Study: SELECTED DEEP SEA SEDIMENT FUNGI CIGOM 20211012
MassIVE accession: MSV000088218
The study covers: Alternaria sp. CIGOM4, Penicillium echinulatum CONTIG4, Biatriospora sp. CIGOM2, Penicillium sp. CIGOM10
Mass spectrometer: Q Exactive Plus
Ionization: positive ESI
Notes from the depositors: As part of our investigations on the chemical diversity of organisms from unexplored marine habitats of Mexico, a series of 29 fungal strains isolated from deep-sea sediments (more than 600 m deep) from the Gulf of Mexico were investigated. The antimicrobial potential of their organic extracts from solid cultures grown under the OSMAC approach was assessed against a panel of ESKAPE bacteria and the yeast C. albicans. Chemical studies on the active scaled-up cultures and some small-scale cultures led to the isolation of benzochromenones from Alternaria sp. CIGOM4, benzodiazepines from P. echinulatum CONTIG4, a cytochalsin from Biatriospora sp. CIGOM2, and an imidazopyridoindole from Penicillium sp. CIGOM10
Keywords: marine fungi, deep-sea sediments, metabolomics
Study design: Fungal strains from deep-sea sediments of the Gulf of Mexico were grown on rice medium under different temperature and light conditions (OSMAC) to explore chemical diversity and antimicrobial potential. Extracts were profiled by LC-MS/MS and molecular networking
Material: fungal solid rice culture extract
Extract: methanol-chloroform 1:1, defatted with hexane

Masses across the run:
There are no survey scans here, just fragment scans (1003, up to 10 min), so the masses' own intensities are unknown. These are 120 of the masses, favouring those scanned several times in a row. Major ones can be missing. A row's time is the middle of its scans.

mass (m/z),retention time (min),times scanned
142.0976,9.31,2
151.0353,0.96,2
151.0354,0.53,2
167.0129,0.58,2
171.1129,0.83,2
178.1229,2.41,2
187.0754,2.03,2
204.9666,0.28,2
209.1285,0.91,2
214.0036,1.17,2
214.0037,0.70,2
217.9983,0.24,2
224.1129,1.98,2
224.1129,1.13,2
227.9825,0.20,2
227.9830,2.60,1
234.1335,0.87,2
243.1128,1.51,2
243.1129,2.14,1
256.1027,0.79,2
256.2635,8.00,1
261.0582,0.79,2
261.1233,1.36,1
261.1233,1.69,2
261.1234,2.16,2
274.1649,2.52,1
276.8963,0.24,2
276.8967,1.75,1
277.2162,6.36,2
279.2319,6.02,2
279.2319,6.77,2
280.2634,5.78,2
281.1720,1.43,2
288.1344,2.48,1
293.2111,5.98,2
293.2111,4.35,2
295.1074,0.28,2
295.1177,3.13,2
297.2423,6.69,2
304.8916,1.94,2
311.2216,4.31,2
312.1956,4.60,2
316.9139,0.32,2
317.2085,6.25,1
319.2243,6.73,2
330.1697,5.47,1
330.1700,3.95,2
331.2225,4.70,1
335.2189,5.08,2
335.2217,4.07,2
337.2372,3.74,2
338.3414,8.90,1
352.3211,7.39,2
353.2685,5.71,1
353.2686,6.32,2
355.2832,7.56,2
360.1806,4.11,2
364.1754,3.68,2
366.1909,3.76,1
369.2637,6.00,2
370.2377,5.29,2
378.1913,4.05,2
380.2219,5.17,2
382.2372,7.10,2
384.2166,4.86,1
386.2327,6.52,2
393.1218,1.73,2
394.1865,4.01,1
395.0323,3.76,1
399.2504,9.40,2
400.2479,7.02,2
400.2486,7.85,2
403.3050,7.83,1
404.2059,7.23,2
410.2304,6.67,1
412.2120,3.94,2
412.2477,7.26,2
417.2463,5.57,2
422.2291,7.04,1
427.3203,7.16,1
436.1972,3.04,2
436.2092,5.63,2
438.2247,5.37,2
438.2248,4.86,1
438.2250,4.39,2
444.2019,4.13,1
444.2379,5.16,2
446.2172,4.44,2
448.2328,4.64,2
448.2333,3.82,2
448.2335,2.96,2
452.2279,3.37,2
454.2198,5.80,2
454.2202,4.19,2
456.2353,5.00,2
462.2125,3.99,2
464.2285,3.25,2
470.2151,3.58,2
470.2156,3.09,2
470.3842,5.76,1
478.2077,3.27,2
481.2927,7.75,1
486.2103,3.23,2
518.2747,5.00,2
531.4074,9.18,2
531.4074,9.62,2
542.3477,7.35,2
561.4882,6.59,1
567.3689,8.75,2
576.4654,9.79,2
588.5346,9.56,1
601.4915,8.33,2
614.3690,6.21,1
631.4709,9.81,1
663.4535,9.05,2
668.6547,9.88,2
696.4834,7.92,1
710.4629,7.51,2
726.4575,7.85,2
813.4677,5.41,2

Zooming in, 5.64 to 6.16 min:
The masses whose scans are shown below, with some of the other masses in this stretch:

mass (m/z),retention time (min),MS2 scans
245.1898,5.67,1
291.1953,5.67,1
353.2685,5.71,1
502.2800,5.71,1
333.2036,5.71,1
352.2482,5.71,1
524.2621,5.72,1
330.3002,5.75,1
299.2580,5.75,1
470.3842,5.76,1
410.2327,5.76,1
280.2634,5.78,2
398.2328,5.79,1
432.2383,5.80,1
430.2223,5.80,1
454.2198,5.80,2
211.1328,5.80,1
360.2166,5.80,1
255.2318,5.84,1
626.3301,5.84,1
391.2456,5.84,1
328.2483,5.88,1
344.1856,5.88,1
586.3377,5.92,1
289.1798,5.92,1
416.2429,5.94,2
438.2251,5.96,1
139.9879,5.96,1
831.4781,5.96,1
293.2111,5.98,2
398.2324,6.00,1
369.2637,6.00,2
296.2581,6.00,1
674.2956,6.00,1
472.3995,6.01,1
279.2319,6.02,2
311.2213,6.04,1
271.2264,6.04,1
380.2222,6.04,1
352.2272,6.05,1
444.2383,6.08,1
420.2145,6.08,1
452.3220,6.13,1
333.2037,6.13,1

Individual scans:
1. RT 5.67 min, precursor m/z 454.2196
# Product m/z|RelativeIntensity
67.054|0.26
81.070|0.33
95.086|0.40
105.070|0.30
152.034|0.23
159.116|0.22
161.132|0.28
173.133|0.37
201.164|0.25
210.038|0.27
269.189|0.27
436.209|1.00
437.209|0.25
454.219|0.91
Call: Best ion formula, uncertain: C24H33NNaO6+.
Peaks:
- 67.054: C5H7+
- 81.070: C6H9+
- 95.086: C7H11+
- 105.070: C8H9+
- 152.034: C7H6NO3+
- 173.133: C13H17+
- 201.164: C15H21+
- 210.038: C7H9NNaO5+
- 269.189: C17H26NaO+
- 436.209: C24H31NNaO5+ (loss of H2O)
- 454.219: precursor

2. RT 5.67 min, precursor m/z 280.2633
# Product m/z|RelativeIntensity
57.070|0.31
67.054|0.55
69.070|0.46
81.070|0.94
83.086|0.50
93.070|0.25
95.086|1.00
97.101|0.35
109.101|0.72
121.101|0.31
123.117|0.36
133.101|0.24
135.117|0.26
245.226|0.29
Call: Ion formula C18H34NO+; adduct and structure open.
Peaks:
- 57.070: C4H9+
- 67.054: C5H7+
- 69.070: C5H9+
- 81.070: C6H9+
- 83.086: C6H11+
- 93.070: C7H9+
- 95.086: C7H11+
- 97.101: C7H13+
- 109.101: C8H13+
- 121.101: C9H13+
- 123.117: C9H15+
- 133.101: C10H13+
- 135.117: C10H15+
- 245.226: C18H29+ (loss of H2O + NH3)

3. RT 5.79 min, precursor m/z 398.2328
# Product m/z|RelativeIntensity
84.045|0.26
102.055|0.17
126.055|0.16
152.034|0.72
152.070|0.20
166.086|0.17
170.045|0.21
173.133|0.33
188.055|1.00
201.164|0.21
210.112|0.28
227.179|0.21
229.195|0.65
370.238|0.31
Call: Likely formula C24H31NO4 ([M+H]+, ion C24H32NO4+).
Peaks:
- 84.045: C4H6NO+
- 102.055: C4H8NO2+
- 126.055: C6H8NO2+
- 152.034: C7H6NO3+
- 152.070: C8H10NO2+
- 166.086: C9H12NO2+
- 170.045: C7H8NO4+
- 173.133: C13H17+
- 201.164: C15H21+
- 210.112: C11H16NO3+
- 227.179: C17H23+
- 229.195: C17H25+
- 370.238: C23H32NO3+ (loss of CO)
Candidates for C24H31NO4 [M+H]+, with the chance of each:
- Altercrasin E, CC=CC1C=C2C=CC3CC(C)CCC3C2(C)C(=O)C12C(=O)NC(C(C)O)C2=O, p=15%
- CC=CC=CC1C=CC2CC(C)C=CC2C1(C)C(O)=C1C(=O)NC(C(C)O)C1=O (in silico), p=10%
- none of these, p=75%

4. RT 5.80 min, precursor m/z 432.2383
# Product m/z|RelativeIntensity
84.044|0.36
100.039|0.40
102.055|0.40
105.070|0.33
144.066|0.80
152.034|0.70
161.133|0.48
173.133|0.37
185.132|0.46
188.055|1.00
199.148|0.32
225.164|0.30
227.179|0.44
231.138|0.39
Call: Likely formula C24H33NO6 ([M+H]+, ion C24H34NO6+).
Peaks:
- 84.044: C4H6NO+
- 100.039: C4H6NO2+
- 102.055: C4H8NO2+
- 105.070: C8H9+
- 144.066: C6H10NO3+
- 152.034: C7H6NO3+
- 173.133: C13H17+
- 185.132: C14H17+
- 188.055: C7H10NO5+
- 199.148: C15H19+
- 225.164: C17H21+
- 227.179: C17H23+
- 231.138: C15H19O2+

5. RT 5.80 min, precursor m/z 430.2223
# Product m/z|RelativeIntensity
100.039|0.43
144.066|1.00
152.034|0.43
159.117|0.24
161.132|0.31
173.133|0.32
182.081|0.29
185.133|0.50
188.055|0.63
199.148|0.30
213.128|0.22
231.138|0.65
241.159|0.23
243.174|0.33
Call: Likely formula C24H31NO6 ([M+H]+, ion C24H32NO6+).
Peaks:
- 100.039: C4H6NO2+
- 144.066: C6H10NO3+
- 152.034: C7H6NO3+
- 173.133: C13H17+
- 182.081: C9H12NO3+
- 185.133: C14H17+
- 188.055: C7H10NO5+
- 199.148: C15H19+
- 213.128: C15H17O+
- 231.138: C15H19O2+
- 241.159: C17H21O+
- 243.174: C17H23O+

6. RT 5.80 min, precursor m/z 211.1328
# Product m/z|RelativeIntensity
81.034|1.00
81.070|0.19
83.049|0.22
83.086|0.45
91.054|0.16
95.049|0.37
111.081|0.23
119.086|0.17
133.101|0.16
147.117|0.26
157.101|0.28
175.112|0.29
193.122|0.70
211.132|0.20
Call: Mass differences fit H2O to 193.122, 2 H2O to 175.112, 3 H2O to 157.101, CH2O2 + H2O to 147.117. Fragments with one fitting formula: 147.117 C11H15+, 133.101 C10H13+, 119.086 C9H11+, 111.081 C7H11O+, 95.049 C6H7O+, 91.054 C7H7+, 83.086 C6H11+, 83.049 C5H7O+, 81.070 C6H9+, 81.034 C5H5O+. Often a marker: 91.054 (benzyl or tropylium); isomers are possible. Formula: undetermined. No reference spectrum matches.

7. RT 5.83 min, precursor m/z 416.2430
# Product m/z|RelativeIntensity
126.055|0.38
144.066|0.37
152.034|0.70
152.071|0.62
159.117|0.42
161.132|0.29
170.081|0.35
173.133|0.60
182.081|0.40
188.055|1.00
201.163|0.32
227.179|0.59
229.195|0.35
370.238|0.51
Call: Likely formula C24H33NO5 ([M+H]+, ion C24H34NO5+).
Peaks:
- 126.055: C6H8NO2+
- 144.066: C6H10NO3+
- 152.034: C7H6NO3+
- 152.071: C8H10NO2+
- 170.081: C8H12NO3+
- 173.133: C13H17+
- 182.081: C9H12NO3+
- 188.055: C7H10NO5+
- 201.163: C15H21+
- 227.179: C17H23+
- 229.195: C17H25+
- 370.238: C23H32NO3+ (loss of CH2O2)

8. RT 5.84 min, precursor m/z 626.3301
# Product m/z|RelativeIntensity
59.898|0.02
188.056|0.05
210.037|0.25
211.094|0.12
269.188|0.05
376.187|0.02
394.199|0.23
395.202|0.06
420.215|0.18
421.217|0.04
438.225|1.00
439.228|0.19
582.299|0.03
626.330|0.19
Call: Ranked ion formulas (unconfirmed): C33H49NNaO9+ 0.47. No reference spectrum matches.

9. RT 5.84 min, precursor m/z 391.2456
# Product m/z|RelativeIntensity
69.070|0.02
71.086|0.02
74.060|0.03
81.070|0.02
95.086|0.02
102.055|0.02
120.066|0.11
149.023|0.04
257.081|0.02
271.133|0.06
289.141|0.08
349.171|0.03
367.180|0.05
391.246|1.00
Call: Ion formula C21H36NaO5+; adduct and structure open. Another ion of the same compound would help confirm this.

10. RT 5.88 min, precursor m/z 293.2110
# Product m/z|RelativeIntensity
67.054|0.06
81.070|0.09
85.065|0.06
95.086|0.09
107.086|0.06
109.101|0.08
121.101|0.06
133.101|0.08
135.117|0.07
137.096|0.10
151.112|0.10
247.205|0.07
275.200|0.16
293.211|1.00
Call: Ion formula C18H29O3+; adduct and structure open.
Peaks:
- 67.054: C5H7+
- 81.070: C6H9+
- 85.065: C5H9O+
- 95.086: C7H11+
- 107.086: C8H11+
- 109.101: C8H13+
- 121.101: C9H13+
- 133.101: C10H13+
- 135.117: C10H15+
- 137.096: C9H13O+
- 151.112: C10H15O+
- 247.205: C17H27O+ (loss of CH2O2)
- 275.200: C18H27O2+ (loss of H2O)
- 293.211: precursor

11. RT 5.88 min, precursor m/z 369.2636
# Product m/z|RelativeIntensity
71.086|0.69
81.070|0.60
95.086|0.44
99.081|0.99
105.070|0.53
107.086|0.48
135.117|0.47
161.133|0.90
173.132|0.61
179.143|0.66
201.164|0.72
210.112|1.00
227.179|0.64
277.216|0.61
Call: Likely formula C21H36O5 ([M+H]+, ion C21H37O5+).
Peaks:
- 71.086: C5H11+
- 81.070: C6H9+
- 95.086: C7H11+
- 99.081: C6H11O+
- 105.070: C8H9+
- 107.086: C8H11+
- 135.117: C10H15+
- 173.132: C13H17+
- 179.143: C12H19O+
- 201.164: C15H21+
- 277.216: C18H29O2+ (loss of C3H8O3)

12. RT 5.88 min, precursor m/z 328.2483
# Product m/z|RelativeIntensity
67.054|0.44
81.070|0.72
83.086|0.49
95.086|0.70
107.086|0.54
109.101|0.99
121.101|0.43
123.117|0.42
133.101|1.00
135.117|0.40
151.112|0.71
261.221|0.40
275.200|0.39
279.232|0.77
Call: Ion formula C18H34NO4+; adduct and structure open.
Peaks:
- 67.054: C5H7+
- 81.070: C6H9+
- 83.086: C6H11+
- 95.086: C7H11+
- 107.086: C8H11+
- 109.101: C8H13+
- 121.101: C9H13+
- 123.117: C9H15+
- 133.101: C10H13+
- 135.117: C10H15+
- 151.112: C10H15O+
- 275.200: C18H27O2+ (loss of 2 H2O + NH3)

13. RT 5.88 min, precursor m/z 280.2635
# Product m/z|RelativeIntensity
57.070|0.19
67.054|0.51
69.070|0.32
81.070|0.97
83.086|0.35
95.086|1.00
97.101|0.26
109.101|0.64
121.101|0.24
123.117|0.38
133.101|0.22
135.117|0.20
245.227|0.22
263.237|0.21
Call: Ion formula C18H34NO+; adduct and structure open.
Peaks:
- 57.070: C4H9+
- 67.054: C5H7+
- 69.070: C5H9+
- 81.070: C6H9+
- 83.086: C6H11+
- 95.086: C7H11+
- 97.101: C7H13+
- 109.101: C8H13+
- 121.101: C9H13+
- 123.117: C9H15+
- 133.101: C10H13+
- 135.117: C10H15+
- 245.227: C18H29+ (loss of H2O + NH3)
- 263.237: C18H31O+ (loss of NH3)

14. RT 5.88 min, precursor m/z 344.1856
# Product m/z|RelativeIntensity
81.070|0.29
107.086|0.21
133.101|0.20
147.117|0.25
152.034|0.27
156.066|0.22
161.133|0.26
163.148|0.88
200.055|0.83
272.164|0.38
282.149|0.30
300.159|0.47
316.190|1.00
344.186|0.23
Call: Ion formula C20H26NO4+; adduct and structure open.
Peaks:
- 81.070: C6H9+
- 107.086: C8H11+
- 133.101: C10H13+
- 147.117: C11H15+
- 152.034: C7H6NO3+
- 156.066: C7H10NO3+
- 163.148: C12H19+
- 272.164: C17H22NO2+ (loss of C3H4O2)
- 282.149: C18H20NO2+ (loss of C2H6O2)
- 300.159: C18H22NO3+ (loss of C2H4O)
- 316.190: C19H26NO3+ (loss of CO)
- 344.186: precursor

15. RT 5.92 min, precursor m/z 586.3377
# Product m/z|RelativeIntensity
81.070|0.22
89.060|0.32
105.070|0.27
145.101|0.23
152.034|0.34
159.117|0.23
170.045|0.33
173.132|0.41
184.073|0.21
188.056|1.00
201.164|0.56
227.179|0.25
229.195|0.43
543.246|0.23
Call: Ranked ion formulas (unconfirmed): C33H48NO8+ 0.78. Assuming C33H48NO8+: assigned ions: 229.195 C17H25+, 227.179 C17H23+, 201.164 C15H21+, 188.056 C7H10NO5+, 173.132 C13H17+, 170.045 C7H8NO4+, 152.034 C7H6NO3+, 145.101 C11H13+, 105.070 C8H9+, 81.070 C6H9+. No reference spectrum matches.

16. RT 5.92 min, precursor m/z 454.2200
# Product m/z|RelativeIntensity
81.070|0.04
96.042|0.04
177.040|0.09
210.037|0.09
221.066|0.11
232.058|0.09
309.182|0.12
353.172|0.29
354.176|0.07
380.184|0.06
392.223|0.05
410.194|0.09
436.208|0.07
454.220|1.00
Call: Best ion formula, uncertain: C24H33NNaO6+.
Peaks:
- 81.070: C6H9+
- 96.042: C3H7NNaO+
- 177.040: C6H9O6+
- 210.037: C7H9NNaO5+
- 221.066: C9H12NNaO4+•
- 232.058: C10H11NNaO4+
- 309.182: C19H26NaO2+
- 353.172: C20H26NaO4+
- 380.184: C21H27NNaO4+ (loss of C3H6O2)
- 410.194: C22H29NNaO5+ (loss of C2H4O)
- 454.220: precursor
Candidates for C24H33NO6 [M+Na]+, with the chance of each:
- C=C1C(C)CCCC1(C)CCC(C)=CCC1=C(O)C(NC(CO)C(=O)O)=CC(=O)C1=O, p=6%
- CC(=CCC1=C(O)C(NC(CO)C(=O)O)=CC(=O)C1=O)CCC1(C)CCC=C(C)C1C, p=5%
- none of these, p=89%

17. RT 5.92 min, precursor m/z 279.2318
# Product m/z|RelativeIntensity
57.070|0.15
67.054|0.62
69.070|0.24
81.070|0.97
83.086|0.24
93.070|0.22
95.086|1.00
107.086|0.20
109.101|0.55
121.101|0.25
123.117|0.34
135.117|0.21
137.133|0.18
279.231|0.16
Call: Ion formula C18H31O2+; adduct and structure open. Likely class: Fatty Acyls.
Peaks:
- 57.070: C4H9+
- 67.054: C5H7+
- 69.070: C5H9+
- 81.070: C6H9+
- 83.086: C6H11+
- 93.070: C7H9+
- 95.086: C7H11+
- 107.086: C8H11+
- 109.101: C8H13+
- 121.101: C9H13+
- 123.117: C9H15+
- 135.117: C10H15+
- 137.133: C10H17+
- 279.231: precursor

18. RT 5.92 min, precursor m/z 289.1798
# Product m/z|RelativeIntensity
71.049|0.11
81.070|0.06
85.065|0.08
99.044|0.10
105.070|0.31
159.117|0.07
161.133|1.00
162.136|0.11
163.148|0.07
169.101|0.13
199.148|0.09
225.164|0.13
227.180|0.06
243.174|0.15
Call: Ion formula C18H25O3+; adduct and structure open.
Peaks:
- 71.049: C4H7O+
- 81.070: C6H9+
- 85.065: C5H9O+
- 99.044: C5H7O2+
- 105.070: C8H9+
- 163.148: C12H19+
- 169.101: C13H13+
- 199.148: C15H19+ (loss of C3H6O3)
- 225.164: C17H21+ (loss of CH2O2 + H2O)
- 227.180: C17H23+ (loss of CH2O3)
- 243.174: C17H23O+ (loss of CH2O2)

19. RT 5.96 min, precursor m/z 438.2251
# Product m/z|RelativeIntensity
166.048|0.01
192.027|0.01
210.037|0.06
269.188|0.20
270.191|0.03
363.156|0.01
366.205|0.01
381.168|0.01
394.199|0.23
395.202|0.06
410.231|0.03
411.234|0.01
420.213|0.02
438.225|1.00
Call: Likely formula C24H33NO5 ([M+Na]+, ion C24H33NNaO5+).
Peaks:
- 210.037: C7H9NNaO5+
- 269.188: C17H26NaO+
- 381.168: C21H26NaO5+ (loss of C3H7N)
- 394.199: C22H29NNaO4+ (loss of C2H4O)
- 410.231: C23H33NNaO4+ (loss of CO)
- 438.225: precursor

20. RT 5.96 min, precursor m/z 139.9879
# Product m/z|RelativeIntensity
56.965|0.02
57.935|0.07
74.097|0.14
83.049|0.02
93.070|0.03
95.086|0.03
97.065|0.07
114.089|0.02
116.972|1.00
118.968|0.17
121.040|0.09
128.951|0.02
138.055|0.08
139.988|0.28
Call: Likely inorganic or metal-containing ion.

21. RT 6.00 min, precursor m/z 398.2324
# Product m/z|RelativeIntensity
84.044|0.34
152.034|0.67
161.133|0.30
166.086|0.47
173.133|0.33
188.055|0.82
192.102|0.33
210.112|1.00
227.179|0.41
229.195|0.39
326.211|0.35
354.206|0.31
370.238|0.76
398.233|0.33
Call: Ion formula C24H32NO4+; adduct and structure open.
Peaks:
- 84.044: C4H6NO+
- 152.034: C7H6NO3+
- 166.086: C9H12NO2+
- 173.133: C13H17+
- 192.102: C11H14NO2+
- 210.112: C11H16NO3+
- 227.179: C17H23+
- 229.195: C17H25+
- 326.211: C21H28NO2+ (loss of C3H4O2)
- 354.206: C22H28NO3+ (loss of C2H4O)
- 370.238: C23H32NO3+ (loss of CO)
- 398.233: precursor

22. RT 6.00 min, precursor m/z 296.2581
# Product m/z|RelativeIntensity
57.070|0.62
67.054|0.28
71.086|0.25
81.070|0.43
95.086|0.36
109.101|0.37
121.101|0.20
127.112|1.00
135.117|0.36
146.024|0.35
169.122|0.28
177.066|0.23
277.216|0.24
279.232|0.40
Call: Ion formula C18H34NO2+; adduct and structure open.
Peaks:
- 57.070: C4H9+
- 67.054: C5H7+
- 71.086: C5H11+
- 81.070: C6H9+
- 95.086: C7H11+
- 109.101: C8H13+
- 121.101: C9H13+
- 127.112: C8H15O+
- 135.117: C10H15+
- 169.122: C10H17O2+
- 279.232: C18H31O2+ (loss of NH3)

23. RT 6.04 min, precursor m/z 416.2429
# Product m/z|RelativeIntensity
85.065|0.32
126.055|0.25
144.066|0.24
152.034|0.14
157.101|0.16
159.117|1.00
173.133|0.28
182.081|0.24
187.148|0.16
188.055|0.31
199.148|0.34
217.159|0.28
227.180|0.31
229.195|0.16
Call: Likely formula C24H33NO5 ([M+H]+, ion C24H34NO5+).
Peaks:
- 85.065: C5H9O+
- 126.055: C6H8NO2+
- 144.066: C6H10NO3+
- 152.034: C7H6NO3+
- 157.101: C12H13+
- 173.133: C13H17+
- 182.081: C9H12NO3+
- 187.148: C14H19+
- 188.055: C7H10NO5+
- 199.148: C15H19+
- 217.159: C15H21O+
- 227.180: C17H23+
- 229.195: C17H25+

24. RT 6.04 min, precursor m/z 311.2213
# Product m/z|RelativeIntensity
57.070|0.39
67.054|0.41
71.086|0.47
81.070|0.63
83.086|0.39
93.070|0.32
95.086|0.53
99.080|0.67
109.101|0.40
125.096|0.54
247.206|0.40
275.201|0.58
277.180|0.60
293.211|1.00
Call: Ion formula C18H31O4+; adduct and structure open.
Peaks:
- 57.070: C4H9+
- 67.054: C5H7+
- 71.086: C5H11+
- 81.070: C6H9+
- 83.086: C6H11+
- 93.070: C7H9+
- 95.086: C7H11+
- 99.080: C6H11O+
- 109.101: C8H13+
- 125.096: C8H13O+
- 247.206: C17H27O+ (loss of CH2O2 + H2O)
- 275.201: C18H27O2+ (loss of 2 H2O)
- 277.180: C17H25O3+
- 293.211: C18H29O3+ (loss of H2O)

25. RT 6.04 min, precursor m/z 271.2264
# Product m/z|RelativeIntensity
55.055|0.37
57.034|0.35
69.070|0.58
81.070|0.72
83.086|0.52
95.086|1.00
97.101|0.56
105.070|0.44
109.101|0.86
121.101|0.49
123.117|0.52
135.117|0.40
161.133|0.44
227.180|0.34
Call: Likely formula C16H30O3 ([M+H]+, ion C16H31O3+).
Peaks:
- 55.055: C4H7+
- 57.034: C3H5O+
- 69.070: C5H9+
- 81.070: C6H9+
- 83.086: C6H11+
- 95.086: C7H11+
- 97.101: C7H13+
- 105.070: C8H9+
- 109.101: C8H13+
- 121.101: C9H13+
- 123.117: C9H15+
- 135.117: C10H15+

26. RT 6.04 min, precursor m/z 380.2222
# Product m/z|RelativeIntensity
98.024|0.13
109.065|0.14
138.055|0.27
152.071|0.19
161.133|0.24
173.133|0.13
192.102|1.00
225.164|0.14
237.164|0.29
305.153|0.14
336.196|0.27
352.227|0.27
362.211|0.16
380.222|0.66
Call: Ion formula C24H30NO3+; adduct and structure open.
Peaks:
- 98.024: C4H4NO2+
- 109.065: C7H9O+
- 138.055: C7H8NO2+
- 152.071: C8H10NO2+
- 173.133: C13H17+
- 192.102: C11H14NO2+
- 225.164: C17H21+
- 237.164: C18H21+
- 305.153: C21H21O2+ (loss of C3H9NO)
- 336.196: C22H26NO2+ (loss of C2H4O)
- 352.227: C23H30NO2+ (loss of CO)
- 362.211: C24H28NO2+ (loss of H2O)
- 380.222: precursor

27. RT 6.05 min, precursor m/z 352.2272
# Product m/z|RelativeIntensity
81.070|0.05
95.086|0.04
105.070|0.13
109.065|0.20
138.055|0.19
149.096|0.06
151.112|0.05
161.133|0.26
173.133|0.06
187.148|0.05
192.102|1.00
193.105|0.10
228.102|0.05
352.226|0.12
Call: Likely formula C23H29NO2 ([M+H]+, ion C23H30NO2+).
Peaks:
- 81.070: C6H9+
- 95.086: C7H11+
- 105.070: C8H9+
- 109.065: C7H9O+
- 138.055: C7H8NO2+
- 149.096: C10H13O+
- 151.112: C10H15O+
- 173.133: C13H17+
- 187.148: C14H19+
- 192.102: C11H14NO2+
- 228.102: C14H14NO2+
- 352.226: precursor

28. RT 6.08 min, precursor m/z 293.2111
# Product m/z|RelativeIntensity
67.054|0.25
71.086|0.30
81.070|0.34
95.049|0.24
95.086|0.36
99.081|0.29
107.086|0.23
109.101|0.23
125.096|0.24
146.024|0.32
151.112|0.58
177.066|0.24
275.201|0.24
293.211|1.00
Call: Ion formula C18H29O3+; adduct and structure open.
Peaks:
- 67.054: C5H7+
- 71.086: C5H11+
- 81.070: C6H9+
- 95.049: C6H7O+
- 95.086: C7H11+
- 99.081: C6H11O+
- 107.086: C8H11+
- 109.101: C8H13+
- 125.096: C8H13O+
- 151.112: C10H15O+
- 275.201: C18H27O2+ (loss of H2O)
- 293.211: precursor

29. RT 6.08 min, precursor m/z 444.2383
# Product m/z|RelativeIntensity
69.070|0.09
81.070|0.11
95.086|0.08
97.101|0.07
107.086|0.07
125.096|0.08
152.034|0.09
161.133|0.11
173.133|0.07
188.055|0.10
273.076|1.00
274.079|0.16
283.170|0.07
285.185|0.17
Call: Best ion formula, uncertain: C25H34NO6+.
Peaks:
- 69.070: C5H9+
- 81.070: C6H9+
- 95.086: C7H11+
- 97.101: C7H13+
- 107.086: C8H11+
- 125.096: C8H13O+
- 152.034: C7H6NO3+
- 173.133: C13H17+
- 188.055: C7H10NO5+
- 273.076: C15H13O5+
- 283.170: C19H23O2+
- 285.185: C19H25O2+

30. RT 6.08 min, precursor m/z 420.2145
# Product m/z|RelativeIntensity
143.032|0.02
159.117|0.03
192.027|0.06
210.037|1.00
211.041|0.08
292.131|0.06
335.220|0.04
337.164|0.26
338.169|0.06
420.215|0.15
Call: Ion formula C24H31NNaO4+; adduct and structure open. Another ion of the same compound would help confirm this. Much of the strong signal is not assigned to this ion.

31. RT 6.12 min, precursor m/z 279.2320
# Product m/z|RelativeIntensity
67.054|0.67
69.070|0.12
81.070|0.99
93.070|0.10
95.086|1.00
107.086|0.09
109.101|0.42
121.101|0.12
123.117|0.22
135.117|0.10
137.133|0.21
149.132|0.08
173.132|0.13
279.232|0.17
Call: Ion formula C18H31O2+; adduct and structure open.
Peaks:
- 67.054: C5H7+
- 69.070: C5H9+
- 81.070: C6H9+
- 93.070: C7H9+
- 95.086: C7H11+
- 107.086: C8H11+
- 109.101: C8H13+
- 121.101: C9H13+
- 123.117: C9H15+
- 135.117: C10H15+
- 137.133: C10H17+
- 149.132: C11H17+
- 279.232: precursor

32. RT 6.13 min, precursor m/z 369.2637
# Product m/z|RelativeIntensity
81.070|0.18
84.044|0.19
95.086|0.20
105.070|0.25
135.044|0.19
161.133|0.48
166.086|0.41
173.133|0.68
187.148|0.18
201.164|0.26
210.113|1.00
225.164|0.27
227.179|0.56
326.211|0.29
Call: Likely formula C21H36O5 ([M+H]+, ion C21H37O5+).
Peaks:
- 81.070: C6H9+
- 95.086: C7H11+
- 105.070: C8H9+
- 135.044: C8H7O2+
- 173.133: C13H17+
- 187.148: C14H19+
- 201.164: C15H21+

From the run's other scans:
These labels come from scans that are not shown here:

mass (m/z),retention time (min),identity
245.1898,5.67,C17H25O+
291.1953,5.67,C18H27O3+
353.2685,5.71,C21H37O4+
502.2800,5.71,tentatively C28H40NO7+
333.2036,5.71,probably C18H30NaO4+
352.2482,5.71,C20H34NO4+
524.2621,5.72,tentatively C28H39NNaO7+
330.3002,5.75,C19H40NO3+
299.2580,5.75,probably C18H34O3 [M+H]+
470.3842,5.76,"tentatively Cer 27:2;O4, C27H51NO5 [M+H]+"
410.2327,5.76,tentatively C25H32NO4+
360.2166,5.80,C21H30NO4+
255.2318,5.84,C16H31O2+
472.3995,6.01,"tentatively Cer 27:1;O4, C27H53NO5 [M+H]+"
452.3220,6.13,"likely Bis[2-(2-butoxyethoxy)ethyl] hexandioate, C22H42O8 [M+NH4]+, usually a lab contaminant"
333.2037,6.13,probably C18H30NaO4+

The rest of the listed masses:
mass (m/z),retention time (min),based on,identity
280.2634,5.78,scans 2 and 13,C18H34NO+
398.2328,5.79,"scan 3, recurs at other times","probably C24H31NO4 [M+H]+ (perhaps background, or a peak's tail)"
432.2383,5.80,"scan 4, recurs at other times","probably C24H33NO6 [M+H]+ (perhaps background, or a peak's tail)"
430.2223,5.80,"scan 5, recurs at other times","probably C24H31NO6 [M+H]+ (perhaps background, or a peak's tail)"
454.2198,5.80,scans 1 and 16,tentatively C24H33NNaO6+
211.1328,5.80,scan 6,not assigned
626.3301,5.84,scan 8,not assigned
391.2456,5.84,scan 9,probably C21H36NaO5+
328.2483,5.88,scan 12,C18H34NO4+
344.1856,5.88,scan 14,C20H26NO4+
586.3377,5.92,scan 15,not assigned
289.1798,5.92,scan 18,C18H25O3+
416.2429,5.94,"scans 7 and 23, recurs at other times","probably C24H33NO5 [M+H]+ (perhaps background, or a peak's tail)"
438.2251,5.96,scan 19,probably C24H33NO5 [M+Na]+
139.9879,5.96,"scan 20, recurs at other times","probably an inorganic or metal-containing ion (perhaps background, or a peak's tail)"
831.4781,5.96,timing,probably [2M+H]+ of the molecule that gives 438.2251 (C24H33NO5)
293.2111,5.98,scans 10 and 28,C18H29O3+
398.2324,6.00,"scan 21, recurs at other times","C24H32NO4+ (perhaps background, or a peak's tail)"
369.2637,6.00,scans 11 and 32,probably C21H36O5 [M+H]+
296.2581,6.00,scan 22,C18H34NO2+
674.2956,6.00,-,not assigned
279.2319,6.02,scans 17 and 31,C18H31O2+
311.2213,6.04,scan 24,C18H31O4+
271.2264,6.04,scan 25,probably C16H30O3 [M+H]+
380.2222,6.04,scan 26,C24H30NO3+
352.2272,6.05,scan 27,probably C23H29NO2 [M+H]+
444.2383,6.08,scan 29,tentatively C25H34NO6+
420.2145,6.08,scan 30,probably C24H31NNaO4+ (the spectrum may be mixed)

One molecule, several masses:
- At 5.96 min, 2 masses probably come from one molecule, C24H33NO5: 438.2251 [M+Na]+ and 831.4781 [2M+H]+.